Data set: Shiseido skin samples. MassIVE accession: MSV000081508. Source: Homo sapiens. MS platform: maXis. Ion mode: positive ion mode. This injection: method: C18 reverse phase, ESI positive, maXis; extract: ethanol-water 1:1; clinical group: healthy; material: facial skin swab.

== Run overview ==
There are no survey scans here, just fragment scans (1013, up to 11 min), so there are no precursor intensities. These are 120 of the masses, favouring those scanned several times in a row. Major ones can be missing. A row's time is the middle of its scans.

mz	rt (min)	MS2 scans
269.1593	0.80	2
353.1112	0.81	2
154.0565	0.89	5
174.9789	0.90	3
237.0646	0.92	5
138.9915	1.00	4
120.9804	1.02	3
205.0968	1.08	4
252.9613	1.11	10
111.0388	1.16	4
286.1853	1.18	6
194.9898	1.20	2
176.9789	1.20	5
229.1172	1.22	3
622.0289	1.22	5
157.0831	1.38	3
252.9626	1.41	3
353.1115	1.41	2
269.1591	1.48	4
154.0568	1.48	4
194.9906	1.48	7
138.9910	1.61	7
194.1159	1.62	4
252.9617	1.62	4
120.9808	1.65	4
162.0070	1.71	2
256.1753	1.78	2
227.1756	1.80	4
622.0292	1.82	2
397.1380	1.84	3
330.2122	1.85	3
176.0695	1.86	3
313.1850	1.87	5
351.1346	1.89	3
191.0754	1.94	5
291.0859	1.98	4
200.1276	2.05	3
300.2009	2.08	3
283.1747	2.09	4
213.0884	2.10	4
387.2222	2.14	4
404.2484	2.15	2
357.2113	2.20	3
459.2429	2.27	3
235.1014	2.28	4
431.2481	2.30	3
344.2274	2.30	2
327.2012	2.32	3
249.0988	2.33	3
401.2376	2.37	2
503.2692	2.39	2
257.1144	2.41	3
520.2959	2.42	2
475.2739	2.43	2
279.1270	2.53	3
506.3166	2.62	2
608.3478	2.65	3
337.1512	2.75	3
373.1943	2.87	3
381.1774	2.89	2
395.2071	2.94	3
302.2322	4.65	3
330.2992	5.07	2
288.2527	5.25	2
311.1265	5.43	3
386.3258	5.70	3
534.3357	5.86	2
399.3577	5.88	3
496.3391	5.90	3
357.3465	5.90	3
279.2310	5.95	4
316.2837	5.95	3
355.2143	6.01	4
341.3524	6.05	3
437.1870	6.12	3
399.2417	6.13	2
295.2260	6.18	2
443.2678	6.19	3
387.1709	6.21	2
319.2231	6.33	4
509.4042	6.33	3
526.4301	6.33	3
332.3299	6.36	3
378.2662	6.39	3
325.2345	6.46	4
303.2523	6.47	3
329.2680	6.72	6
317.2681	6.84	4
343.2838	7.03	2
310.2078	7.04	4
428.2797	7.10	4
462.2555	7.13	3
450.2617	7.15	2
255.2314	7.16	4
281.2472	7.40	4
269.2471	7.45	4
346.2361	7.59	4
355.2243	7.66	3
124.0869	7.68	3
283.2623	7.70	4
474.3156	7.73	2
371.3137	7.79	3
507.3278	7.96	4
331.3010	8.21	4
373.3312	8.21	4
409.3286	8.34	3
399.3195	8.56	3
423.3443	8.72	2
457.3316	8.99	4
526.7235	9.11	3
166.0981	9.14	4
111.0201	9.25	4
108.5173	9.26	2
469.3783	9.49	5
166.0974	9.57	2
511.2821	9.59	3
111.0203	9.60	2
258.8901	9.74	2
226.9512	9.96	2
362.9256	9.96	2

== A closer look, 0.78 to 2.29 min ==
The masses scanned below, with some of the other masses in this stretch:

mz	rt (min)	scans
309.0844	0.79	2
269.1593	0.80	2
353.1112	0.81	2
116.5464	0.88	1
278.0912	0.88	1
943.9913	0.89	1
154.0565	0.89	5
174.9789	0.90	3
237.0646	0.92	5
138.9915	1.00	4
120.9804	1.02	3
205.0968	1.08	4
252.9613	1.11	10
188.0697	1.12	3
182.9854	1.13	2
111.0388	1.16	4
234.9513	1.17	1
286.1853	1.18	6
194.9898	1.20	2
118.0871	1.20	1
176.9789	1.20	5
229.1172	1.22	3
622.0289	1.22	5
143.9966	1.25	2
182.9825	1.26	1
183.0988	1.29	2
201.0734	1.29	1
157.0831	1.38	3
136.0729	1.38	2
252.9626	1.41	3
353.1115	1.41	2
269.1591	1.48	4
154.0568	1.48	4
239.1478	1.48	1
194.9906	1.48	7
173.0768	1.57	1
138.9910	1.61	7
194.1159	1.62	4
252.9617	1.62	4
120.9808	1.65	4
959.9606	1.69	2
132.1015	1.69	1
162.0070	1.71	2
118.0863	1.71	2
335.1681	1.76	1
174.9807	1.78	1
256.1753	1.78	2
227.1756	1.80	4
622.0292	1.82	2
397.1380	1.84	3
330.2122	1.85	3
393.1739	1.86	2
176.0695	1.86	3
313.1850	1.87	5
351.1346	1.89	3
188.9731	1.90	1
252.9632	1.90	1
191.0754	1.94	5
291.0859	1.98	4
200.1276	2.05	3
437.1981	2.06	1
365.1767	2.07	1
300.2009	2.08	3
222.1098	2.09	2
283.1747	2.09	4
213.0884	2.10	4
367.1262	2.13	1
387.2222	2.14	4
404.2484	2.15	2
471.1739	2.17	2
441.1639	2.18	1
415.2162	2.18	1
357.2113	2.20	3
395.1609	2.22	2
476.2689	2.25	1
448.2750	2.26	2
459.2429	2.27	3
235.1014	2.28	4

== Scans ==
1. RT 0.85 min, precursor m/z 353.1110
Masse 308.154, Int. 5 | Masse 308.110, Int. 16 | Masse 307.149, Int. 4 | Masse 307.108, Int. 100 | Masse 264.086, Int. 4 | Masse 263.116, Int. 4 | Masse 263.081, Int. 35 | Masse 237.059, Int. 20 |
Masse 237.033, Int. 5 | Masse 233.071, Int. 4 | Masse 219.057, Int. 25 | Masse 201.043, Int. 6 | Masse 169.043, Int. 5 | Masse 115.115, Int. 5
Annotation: Tentative formulas, best first: C19H17N2O5+, score 0.46; C16H18FN2O6+, score 0.26; C17H18N2NaO5+, score 0.16. Neutral losses: CH2O2 to 307.108.

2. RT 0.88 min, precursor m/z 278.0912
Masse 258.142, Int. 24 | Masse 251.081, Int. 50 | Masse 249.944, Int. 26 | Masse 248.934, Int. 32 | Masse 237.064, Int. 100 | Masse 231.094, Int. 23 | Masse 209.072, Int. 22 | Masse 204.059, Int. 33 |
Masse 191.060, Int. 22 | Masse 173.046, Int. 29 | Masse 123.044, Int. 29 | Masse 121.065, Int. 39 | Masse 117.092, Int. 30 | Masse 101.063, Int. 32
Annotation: Neutral losses: HCN to 251.081.

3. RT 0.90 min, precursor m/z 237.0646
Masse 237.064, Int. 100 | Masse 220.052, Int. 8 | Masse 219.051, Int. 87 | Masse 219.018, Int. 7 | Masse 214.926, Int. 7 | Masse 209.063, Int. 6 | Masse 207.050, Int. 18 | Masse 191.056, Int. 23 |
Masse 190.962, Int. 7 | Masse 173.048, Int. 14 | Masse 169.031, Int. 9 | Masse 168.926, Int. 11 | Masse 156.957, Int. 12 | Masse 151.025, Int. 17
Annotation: Likely metal adduct ion. Confidence 0.87.

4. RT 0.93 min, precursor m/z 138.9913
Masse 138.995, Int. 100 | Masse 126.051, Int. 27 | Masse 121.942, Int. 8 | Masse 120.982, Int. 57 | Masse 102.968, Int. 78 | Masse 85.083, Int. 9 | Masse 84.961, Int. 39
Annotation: Likely inorganic or metal-containing ion. Confidence 0.80.

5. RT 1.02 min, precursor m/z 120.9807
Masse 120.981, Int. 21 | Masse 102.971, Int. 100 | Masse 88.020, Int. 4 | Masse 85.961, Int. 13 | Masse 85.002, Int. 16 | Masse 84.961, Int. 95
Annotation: Neutral losses: H2O to 102.971, 2 H2O to 84.961.

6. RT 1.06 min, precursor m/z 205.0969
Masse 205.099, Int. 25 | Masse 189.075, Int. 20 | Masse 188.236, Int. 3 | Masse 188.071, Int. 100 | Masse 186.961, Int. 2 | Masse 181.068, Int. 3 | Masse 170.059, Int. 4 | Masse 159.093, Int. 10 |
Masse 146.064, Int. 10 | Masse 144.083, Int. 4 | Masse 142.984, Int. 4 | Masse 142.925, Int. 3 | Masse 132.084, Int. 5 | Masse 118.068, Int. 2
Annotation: [M+H]+ of C11H12N2O2, probably Tryptophan, NC(Cc1c[nH]c2ccccc12)C(=O)O. Confidence 0.72. Likely class: Indoles and derivatives. This scan alone may not settle the call.
Ranked candidates for C11H12N2O2 [M+H]+: Tryptophan, NC(Cc1c[nH]c2ccccc12)C(=O)O, p=72% | other, p=28%
Assigned peaks: 159.093: C10H11N2+ tryptophan immonium | 188.071: C11H10NO2+ | 205.099: C11H13N2O2+ precursor

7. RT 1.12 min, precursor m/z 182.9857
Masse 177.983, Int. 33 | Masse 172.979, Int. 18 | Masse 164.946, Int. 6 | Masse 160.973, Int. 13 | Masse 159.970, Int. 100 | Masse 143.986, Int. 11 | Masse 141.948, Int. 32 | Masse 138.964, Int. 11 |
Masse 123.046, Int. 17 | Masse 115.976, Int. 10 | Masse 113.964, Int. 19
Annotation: Likely inorganic or metal-containing ion. Confidence 0.80.

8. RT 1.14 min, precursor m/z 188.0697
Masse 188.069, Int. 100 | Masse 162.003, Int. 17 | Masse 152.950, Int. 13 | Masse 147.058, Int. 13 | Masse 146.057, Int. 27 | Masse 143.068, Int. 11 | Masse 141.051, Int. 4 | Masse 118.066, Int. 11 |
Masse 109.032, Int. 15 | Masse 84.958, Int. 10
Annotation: Elutes with scan 6, and the two masses fit one molecule, C11H12N2O2, as [M+H]+ there and [M+H-NH3]+ here. The ion is then C11H10NO2+.

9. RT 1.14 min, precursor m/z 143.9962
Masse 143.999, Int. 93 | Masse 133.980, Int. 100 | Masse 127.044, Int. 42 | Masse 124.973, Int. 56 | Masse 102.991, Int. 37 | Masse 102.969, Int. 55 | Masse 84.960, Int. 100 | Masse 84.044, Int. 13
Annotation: Likely inorganic or metal-containing ion. Confidence 0.80.

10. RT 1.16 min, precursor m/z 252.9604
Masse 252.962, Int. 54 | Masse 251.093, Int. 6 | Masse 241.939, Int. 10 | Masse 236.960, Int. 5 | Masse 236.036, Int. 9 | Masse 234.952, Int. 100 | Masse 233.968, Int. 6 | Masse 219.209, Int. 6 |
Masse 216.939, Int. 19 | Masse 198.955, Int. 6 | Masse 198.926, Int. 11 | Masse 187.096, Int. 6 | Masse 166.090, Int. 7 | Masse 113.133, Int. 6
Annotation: Likely inorganic or metal-containing ion. This scan alone may not settle the call. Confidence 0.75.

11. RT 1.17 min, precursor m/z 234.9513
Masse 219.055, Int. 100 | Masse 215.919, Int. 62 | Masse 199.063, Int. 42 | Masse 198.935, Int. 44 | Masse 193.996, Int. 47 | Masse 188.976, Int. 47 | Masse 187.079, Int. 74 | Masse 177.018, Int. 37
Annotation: Likely inorganic or metal-containing ion. This scan alone may not settle the call. Confidence 0.76.

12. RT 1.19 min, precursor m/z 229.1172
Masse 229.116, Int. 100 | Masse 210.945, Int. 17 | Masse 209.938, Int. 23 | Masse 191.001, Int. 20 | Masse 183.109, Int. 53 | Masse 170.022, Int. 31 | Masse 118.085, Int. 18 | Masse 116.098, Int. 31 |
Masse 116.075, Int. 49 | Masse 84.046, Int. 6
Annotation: Composition C10H17N2O4+; not identified further. This scan alone may not settle the call.

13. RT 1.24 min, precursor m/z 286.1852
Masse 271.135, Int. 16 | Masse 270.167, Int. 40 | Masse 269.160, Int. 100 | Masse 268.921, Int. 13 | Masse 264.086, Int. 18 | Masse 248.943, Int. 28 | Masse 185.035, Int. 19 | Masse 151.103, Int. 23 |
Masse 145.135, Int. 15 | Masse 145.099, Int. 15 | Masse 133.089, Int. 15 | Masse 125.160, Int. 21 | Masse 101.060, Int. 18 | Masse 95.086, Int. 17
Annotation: Composition C11H28NO7+; not identified further. This scan alone may not settle the call.

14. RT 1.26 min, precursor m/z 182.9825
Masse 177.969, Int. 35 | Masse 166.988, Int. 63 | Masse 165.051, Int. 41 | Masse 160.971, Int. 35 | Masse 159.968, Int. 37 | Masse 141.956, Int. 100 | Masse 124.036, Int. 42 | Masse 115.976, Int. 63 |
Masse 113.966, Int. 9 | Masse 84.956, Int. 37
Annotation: Likely inorganic or metal-containing ion. This scan alone may not settle the call. Confidence 0.65.

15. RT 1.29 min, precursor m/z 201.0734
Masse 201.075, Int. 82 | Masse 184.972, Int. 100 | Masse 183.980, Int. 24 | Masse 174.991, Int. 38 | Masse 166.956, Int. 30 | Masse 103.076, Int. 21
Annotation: Likely inorganic or metal-containing ion. This scan alone may not settle the call. Confidence 0.75.

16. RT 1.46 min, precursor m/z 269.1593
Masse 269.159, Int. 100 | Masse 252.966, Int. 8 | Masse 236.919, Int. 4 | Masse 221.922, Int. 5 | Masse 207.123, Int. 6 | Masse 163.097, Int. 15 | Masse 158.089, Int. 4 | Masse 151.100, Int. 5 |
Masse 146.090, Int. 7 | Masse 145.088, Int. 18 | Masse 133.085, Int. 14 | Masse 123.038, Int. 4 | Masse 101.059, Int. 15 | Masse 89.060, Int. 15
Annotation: Composition C11H25O7+; not identified further. This scan alone may not settle the call.

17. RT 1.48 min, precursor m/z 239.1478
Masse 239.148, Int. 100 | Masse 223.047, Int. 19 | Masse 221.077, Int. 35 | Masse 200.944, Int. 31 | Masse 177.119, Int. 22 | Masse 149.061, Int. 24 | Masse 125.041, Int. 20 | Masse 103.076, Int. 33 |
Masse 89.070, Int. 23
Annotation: Tentative composition C10H23O6+. This scan alone may not settle the call. Much of the strong signal is not assigned to this ion.

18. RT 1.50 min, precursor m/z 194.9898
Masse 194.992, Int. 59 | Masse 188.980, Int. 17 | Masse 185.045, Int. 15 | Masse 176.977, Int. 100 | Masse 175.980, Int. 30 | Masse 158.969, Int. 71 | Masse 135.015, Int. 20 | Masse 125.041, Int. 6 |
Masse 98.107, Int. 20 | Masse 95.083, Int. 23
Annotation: Composition C6H4NaO6+; not identified further. This scan alone may not settle the call.

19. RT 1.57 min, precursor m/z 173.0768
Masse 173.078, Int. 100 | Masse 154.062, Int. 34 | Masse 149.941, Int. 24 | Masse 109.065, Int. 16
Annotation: Tentative composition C6H14NaO4+. This ion alone may not settle the call.

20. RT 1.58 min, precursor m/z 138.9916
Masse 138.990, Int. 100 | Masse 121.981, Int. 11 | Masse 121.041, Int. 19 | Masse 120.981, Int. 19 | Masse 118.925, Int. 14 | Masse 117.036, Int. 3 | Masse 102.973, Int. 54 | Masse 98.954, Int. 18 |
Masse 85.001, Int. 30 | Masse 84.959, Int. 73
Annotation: Likely inorganic or metal-containing ion. This scan alone may not settle the call. Confidence 0.78.

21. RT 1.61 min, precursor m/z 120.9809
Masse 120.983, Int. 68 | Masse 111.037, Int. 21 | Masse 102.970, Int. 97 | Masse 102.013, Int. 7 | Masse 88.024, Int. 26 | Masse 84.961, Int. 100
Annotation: Neutral losses: H2O to 102.970, 2 H2O to 84.961.

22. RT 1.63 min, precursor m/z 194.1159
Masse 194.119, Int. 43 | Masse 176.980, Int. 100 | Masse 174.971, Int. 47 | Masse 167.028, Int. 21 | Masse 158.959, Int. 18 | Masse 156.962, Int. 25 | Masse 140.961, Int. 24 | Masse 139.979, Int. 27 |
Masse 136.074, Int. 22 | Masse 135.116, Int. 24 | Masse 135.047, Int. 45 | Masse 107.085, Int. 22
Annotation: Tentative composition C11H16NO2+. This scan alone may not settle the call. Much of the strong signal is not assigned to this ion.

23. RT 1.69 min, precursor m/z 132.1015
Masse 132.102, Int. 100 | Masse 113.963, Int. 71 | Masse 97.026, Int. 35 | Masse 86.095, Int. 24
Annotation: C6H14NO2+; most likely C6H13NO2 as [M+H]+. No structure assigned.

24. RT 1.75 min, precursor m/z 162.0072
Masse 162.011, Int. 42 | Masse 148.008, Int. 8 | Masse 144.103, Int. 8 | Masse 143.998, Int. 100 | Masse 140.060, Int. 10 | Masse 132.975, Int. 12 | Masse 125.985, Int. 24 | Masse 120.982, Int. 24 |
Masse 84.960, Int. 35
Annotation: Likely inorganic or metal-containing ion. Confidence 0.80.

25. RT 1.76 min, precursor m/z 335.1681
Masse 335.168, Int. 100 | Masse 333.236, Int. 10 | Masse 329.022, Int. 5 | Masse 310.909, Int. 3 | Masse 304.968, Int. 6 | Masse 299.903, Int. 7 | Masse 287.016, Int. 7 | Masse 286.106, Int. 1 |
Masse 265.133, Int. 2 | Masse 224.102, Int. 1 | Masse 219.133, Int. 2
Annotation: Tentative composition C13H28NaO8+. This ion alone may not settle the call.

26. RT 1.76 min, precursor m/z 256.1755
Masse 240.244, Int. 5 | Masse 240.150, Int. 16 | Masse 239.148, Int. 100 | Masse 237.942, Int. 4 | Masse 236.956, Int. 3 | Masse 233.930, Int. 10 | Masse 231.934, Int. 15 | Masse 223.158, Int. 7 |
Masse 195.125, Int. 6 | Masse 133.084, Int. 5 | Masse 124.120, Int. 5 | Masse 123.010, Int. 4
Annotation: [M+NH4]+ of C10H22O6, probably pentaethylene glycol, OCCOCCOCCOCCOCCO. This scan alone may not settle the call. Confidence 0.82.
Ranked candidates for C10H22O6 [M+NH4]+: pentaethylene glycol, OCCOCCOCCOCCOCCO, p=82% | other, p=18%
Assigned peaks: 133.084: C6H13O3+ (piece *CCOCCOCCO) | 195.125: C8H19O5+ (piece *OCCOCCOCCOCCO) | 239.148: C10H23O6+

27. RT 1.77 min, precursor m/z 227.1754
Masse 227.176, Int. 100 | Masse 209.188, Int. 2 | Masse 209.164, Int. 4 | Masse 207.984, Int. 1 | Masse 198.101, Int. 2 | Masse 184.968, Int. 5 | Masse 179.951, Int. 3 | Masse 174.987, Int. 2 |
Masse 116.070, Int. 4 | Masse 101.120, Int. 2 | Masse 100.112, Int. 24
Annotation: Tentative composition C12H23N2O2+. Confidence 0.71.
Assigned peaks: 100.112: C6H14N+ | 116.070: C5H10NO2+ | 209.164: C12H21N2O+ | 227.176: C12H23N2O2+ precursor

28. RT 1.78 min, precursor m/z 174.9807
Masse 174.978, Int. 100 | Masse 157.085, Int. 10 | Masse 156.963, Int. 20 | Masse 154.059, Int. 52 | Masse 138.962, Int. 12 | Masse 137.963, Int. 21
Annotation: Likely inorganic or metal-containing ion. This scan alone may not settle the call. Confidence 0.70.

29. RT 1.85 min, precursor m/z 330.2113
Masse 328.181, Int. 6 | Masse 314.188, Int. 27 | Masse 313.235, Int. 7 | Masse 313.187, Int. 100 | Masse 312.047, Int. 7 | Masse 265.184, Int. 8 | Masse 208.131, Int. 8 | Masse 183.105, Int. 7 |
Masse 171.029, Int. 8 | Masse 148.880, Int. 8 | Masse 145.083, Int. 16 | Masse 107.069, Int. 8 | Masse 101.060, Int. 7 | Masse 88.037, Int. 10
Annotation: Tentative composition C13H32NO8+. This ion alone may not settle the call. Confidence 0.85.
Assigned peaks: 101.060: C5H9O2+ | 107.069: C4H11O3+ | 313.187: C13H29O8+

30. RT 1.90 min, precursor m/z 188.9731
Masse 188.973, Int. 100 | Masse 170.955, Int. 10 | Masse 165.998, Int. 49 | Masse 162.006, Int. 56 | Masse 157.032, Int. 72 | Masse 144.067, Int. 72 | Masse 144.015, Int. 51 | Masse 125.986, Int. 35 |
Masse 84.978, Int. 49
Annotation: Likely inorganic or metal-containing ion. This scan alone may not settle the call. Confidence 0.78.

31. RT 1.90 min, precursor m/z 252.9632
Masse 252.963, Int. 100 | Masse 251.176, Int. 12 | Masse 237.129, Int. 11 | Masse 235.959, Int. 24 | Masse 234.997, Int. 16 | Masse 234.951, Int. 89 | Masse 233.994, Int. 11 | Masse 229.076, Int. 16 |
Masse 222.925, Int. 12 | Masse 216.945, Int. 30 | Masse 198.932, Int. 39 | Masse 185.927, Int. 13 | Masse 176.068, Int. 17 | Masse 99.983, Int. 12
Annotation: Likely inorganic or metal-containing ion. This scan alone may not settle the call. Confidence 0.77.

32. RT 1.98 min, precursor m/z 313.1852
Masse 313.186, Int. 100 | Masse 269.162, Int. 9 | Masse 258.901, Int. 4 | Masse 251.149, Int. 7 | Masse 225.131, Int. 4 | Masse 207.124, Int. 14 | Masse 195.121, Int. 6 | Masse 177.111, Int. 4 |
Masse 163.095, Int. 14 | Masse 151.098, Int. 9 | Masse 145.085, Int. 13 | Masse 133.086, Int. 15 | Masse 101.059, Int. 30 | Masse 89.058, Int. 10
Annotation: C13H29O8+; most likely C13H28O8 as [M+H]+. No structure assigned. Confidence 0.96. Likely class: Glycerolipids.
Ranked candidates for C13H28O8 [M+H]+: OCCOCCOCCOCC(O)COCCOCCO (in silico), p=10% | pentaerythritol ethoxylate (3/4 EO/OH), OCCOCC(COCCO)(COCCO)COCCO, p=6% | OCCOCCOCCOCCOCC(O)COCCO (in silico), p=3% | other, p=81%
Assigned peaks: 89.058: C4H9O2+ | 101.059: C5H9O2+ | 133.086: C6H13O3+ | 145.085: C7H13O3+ | 151.098: C6H15O4+ | 163.095: C7H15O4+ | 177.111: C8H17O4+ | 195.121: C8H19O5+ | 207.124: C9H19O5+ | 251.149: C11H23O6+ | 269.162: C11H25O7+ | 313.186: C13H29O8+ precursor

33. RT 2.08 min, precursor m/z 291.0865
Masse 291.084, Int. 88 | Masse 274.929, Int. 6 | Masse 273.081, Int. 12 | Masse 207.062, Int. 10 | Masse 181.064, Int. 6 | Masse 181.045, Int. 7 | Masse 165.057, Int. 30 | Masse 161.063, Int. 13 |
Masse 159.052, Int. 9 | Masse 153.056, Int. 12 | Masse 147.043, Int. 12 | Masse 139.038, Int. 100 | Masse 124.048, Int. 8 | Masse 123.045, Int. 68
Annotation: Formula C15H14O6, ion [M+H]+. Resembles epicatechin (OC1Cc2c(O)cc(O)cc2OC1c1ccc(O)c(O)c1) but not peak for peak; possibly an isomer. Could also be 3`,4,4`,5,7-Pentahydroxyflavan (Oc1cc(O)c2c(c1)OC(c1ccc(O)c(O)c1)CC2O).
Assigned peaks: 123.045: C7H7O2+ | 139.038: C7H7O3+ | 147.043: C9H7O2+ | 153.056: C8H9O3+ | 165.057: C9H9O3+ | 291.084: C15H15O6+ precursor

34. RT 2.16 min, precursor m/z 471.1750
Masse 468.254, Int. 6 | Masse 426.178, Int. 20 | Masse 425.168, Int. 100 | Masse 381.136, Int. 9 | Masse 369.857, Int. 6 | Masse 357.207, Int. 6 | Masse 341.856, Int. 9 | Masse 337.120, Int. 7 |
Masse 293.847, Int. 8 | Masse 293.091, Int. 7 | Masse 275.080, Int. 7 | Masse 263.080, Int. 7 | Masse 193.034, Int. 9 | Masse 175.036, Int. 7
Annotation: Tentative formulas, best first: C24H27N2O8+, score 0.24. Neutral losses: CH2O2 to 425.168.

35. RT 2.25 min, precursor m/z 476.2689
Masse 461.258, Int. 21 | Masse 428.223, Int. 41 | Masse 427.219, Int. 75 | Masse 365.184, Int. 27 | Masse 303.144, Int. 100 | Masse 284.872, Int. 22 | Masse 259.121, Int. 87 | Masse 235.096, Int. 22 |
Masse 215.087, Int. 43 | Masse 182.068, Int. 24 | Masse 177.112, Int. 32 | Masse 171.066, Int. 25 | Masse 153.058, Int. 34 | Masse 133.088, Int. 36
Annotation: Tentative formulas, best first: C23H42NO7S+, score 0.19.

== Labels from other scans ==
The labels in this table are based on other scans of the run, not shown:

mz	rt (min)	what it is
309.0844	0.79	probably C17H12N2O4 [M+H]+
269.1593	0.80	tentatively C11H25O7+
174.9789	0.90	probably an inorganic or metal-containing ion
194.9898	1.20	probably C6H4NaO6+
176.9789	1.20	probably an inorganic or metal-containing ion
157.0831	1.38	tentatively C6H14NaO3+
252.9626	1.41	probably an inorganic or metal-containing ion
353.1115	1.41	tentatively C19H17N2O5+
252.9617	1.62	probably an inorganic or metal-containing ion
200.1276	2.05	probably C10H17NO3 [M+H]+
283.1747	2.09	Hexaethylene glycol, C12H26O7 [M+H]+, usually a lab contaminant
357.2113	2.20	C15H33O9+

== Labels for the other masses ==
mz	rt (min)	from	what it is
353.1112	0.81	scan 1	unlabelled
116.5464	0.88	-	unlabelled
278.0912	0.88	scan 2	unlabelled
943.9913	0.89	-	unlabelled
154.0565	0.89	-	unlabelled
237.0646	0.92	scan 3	probably a metal adduct ion
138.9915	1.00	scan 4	probably an inorganic or metal-containing ion
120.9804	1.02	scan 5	unlabelled
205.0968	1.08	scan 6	likely Tryptophan, C11H12N2O2 [M+H]+
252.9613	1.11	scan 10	probably an inorganic or metal-containing ion
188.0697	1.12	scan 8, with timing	probably [M+H-NH3]+ of the molecule that gives 205.0968 (likely Tryptophan)
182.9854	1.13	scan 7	probably an inorganic or metal-containing ion
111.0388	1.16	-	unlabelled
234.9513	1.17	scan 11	probably an inorganic or metal-containing ion
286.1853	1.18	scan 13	probably C11H28NO7+
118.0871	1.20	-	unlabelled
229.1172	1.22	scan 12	probably C10H17N2O4+
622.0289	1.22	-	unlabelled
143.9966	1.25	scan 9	probably an inorganic or metal-containing ion
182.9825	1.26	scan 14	probably an inorganic or metal-containing ion
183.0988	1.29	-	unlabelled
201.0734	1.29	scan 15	probably an inorganic or metal-containing ion
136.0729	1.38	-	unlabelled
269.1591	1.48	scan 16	probably C11H25O7+
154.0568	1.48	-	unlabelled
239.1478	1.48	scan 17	tentatively C10H23O6+ (the spectrum may be mixed)
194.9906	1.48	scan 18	probably C6H4NaO6+
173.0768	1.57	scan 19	tentatively C6H14NaO4+
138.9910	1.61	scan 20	probably an inorganic or metal-containing ion
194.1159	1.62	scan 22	tentatively C11H16NO2+ (the spectrum may be mixed)
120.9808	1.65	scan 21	unlabelled
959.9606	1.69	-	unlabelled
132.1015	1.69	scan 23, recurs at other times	probably C6H13NO2 [M+H]+ (perhaps background, or a peak's tail)
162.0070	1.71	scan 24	probably an inorganic or metal-containing ion
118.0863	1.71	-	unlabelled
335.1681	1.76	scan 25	tentatively C13H28NaO8+
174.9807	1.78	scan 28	probably an inorganic or metal-containing ion
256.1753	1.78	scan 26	likely pentaethylene glycol, C10H22O6 [M+NH4]+, usually a lab contaminant
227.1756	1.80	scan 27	tentatively C12H23N2O2+
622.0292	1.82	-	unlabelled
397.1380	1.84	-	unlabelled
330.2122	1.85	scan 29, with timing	probably [M+NH4]+ of the molecule that gives 313.1850 (C13H28O8)
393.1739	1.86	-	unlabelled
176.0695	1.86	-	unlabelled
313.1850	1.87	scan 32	probably C13H28O8 [M+H]+
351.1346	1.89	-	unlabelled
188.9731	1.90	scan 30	probably an inorganic or metal-containing ion
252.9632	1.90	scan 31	probably an inorganic or metal-containing ion
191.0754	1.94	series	likely a PEG-type polymer or detergent, one of a series 44.026 Da apart in neutral mass
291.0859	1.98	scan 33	tentatively epicatechin or an isomer, C15H14O6 [M+H]+
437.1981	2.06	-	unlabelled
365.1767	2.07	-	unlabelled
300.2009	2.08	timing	probably [M+NH4]+ of the molecule that gives 283.1747 (Hexaethylene glycol), usually a lab contaminant
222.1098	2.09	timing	probably [M+Na]+ of the molecule that gives 200.1276 (C10H17NO3)
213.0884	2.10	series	likely a PEG-type polymer or detergent, one of a series 44.026 Da apart in neutral mass
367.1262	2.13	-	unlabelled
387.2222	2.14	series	likely a PEG-type polymer or detergent, one of a series 44.026 Da apart in neutral mass
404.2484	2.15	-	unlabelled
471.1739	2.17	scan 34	unlabelled
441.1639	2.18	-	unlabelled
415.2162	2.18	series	likely a PEG-type polymer or detergent, one of a series 44.026 Da apart in neutral mass
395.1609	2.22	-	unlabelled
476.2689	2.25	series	likely a PEG-type polymer or detergent, one of a series 44.026 Da apart in neutral mass
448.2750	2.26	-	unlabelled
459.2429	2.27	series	likely a PEG-type polymer or detergent, one of a series 44.026 Da apart in neutral mass
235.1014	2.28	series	likely a PEG-type polymer or detergent, one of a series 44.026 Da apart in neutral mass

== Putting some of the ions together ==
- At 1.08 min, 2 masses probably come from one molecule, likely Tryptophan (C11H12N2O2): 205.0968 [M+H]+ and 188.0697 [M+H-NH3]+.
- At 1.87 min, 2 masses probably come from one molecule, C13H28O8: 313.1850 [M+H]+ and 330.2122 [M+NH4]+.
- At 2.05 min, 2 masses probably come from one molecule, C10H17NO3: 200.1276 [M+H]+ and 222.1098 [M+Na]+.
- At 2.09 min, 2 masses probably come from one molecule, Hexaethylene glycol (C12H26O7), usually a lab contaminant: 283.1747 [M+H]+ and 300.2009 [M+NH4]+.